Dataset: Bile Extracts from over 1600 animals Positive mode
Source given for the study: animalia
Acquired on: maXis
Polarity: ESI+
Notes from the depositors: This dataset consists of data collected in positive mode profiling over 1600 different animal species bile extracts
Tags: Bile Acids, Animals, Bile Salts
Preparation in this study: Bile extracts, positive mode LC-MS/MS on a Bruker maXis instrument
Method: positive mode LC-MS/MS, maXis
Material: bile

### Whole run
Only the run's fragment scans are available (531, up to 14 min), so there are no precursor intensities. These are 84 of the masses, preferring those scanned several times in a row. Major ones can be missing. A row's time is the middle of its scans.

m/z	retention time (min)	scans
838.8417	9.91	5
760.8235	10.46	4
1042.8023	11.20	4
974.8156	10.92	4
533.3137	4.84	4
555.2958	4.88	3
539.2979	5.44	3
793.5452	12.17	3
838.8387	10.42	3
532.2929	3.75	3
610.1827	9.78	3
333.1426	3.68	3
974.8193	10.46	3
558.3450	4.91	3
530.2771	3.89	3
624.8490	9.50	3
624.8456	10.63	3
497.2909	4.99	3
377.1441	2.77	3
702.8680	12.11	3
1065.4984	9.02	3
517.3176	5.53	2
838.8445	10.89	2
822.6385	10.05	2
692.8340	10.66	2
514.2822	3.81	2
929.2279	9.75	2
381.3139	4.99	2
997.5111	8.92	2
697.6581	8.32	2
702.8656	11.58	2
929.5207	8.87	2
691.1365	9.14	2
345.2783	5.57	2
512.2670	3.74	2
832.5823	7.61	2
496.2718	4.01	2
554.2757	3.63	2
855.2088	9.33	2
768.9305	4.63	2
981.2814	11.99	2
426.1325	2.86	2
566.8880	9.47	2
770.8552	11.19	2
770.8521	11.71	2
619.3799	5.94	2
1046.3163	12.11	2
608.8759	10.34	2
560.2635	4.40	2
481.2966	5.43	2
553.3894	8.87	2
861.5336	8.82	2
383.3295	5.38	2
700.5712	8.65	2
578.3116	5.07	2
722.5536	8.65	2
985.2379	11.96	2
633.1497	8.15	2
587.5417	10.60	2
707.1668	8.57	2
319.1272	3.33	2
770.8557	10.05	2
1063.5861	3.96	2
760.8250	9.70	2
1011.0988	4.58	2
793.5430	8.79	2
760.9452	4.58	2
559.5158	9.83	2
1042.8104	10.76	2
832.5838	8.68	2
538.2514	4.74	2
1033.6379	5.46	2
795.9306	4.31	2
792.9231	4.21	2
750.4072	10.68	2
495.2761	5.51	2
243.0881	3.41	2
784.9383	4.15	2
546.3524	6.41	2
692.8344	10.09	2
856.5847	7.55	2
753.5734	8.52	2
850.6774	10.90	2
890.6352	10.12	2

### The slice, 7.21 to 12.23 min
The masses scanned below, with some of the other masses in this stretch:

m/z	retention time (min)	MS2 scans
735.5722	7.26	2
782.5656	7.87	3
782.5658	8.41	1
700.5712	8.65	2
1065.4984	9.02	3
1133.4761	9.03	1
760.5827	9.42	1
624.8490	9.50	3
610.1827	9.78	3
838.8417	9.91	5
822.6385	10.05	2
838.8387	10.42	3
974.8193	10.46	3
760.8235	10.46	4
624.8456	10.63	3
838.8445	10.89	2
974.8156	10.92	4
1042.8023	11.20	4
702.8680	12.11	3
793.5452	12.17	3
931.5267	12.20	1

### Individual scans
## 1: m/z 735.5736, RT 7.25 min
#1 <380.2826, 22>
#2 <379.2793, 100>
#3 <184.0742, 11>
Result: The ion is C42H80NaO8+. Estimated probability 0.95. Class: Glycerolipids.
Peak assignments:
379.2793 C21H40NaO4+

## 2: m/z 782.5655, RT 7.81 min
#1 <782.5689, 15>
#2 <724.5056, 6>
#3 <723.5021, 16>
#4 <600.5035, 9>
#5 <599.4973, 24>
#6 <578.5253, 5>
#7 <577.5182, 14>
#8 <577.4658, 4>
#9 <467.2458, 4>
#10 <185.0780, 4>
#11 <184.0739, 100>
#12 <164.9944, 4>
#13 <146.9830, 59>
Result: The ion is C42H82NNaO8P+. Estimated probability 0.97. Class: Glycerophospholipids.

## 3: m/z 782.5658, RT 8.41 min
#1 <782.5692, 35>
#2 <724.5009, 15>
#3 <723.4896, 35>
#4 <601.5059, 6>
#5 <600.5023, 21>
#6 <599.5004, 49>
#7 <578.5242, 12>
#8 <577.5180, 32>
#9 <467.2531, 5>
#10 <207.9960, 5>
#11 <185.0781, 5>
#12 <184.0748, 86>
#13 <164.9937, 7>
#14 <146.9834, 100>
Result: The ion is C42H82NNaO8P+. Estimated probability 0.97. Class: Glycerophospholipids.
Peak assignments:
146.9834 C4H4O4P+
184.0748 C12H10NO+
467.2531 C23H41NaO6P+
723.4896 C39H73NaO8P+
782.5692 C42H82NNaO8P+ precursor

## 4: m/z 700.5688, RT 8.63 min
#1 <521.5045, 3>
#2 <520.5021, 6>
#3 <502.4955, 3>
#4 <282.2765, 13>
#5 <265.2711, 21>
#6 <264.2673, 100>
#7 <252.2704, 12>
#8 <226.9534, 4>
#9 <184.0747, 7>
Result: The fragments point to hexosylceramide: HexCer 18:1;O2/16:0, C40H77NO8, [M+H]+. Double-bond positions are not determined.
Peak assignments:
252.2704 C17H34N+
264.2673 C18H34N+

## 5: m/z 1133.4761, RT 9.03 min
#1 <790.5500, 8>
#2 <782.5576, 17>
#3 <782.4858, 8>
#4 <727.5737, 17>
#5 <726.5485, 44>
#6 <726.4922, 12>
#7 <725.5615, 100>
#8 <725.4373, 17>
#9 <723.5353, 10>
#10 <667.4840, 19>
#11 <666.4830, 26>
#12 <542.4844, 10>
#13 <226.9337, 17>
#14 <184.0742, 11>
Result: Tentative composition C56H77O24+. Estimated probability 0.54.
Peak assignments:
667.4840 C49H63O+
723.5353 C49H71O4+

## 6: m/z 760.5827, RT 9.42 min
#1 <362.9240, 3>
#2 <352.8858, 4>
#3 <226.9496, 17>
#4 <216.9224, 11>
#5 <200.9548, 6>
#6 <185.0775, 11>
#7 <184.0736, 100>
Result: [M+H]+ of PC 34:1, C42H82NO8P (rule-based lipid annotation). Only the total of carbons and double bonds is known.
Peak assignments:
184.0736 C5H15NO4P+

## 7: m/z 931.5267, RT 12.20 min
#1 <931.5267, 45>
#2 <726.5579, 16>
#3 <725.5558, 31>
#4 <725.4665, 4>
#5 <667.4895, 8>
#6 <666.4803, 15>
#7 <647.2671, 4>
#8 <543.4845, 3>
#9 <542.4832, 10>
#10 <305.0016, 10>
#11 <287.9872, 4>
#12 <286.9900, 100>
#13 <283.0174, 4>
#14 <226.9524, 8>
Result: Tentatively the lipid PI 40:7 (C49H81O13P, [M+Na]+). This scan alone may not settle the call. Estimated probability 0.69.

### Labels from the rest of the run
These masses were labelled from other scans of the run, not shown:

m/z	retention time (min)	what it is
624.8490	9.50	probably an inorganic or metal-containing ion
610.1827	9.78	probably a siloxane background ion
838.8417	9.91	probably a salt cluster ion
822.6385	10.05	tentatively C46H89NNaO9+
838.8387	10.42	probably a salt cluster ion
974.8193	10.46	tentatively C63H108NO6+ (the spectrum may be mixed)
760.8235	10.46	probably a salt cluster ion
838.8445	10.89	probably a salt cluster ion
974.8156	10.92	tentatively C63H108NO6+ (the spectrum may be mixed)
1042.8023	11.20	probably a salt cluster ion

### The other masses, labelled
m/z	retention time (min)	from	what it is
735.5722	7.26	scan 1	C42H80NaO8+
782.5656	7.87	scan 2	C42H82NNaO8P+
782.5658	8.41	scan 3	C42H82NNaO8P+
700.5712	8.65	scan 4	HexCer 18:1;O2/16:0, C40H77NO8 [M+H]+
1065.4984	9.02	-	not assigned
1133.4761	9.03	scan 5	tentatively C56H77O24+
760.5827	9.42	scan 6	PC 34:1, C42H82NO8P [M+H]+
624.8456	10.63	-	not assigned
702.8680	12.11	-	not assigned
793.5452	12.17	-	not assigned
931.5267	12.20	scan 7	tentatively PI 40:7, C49H81O13P [M+Na]+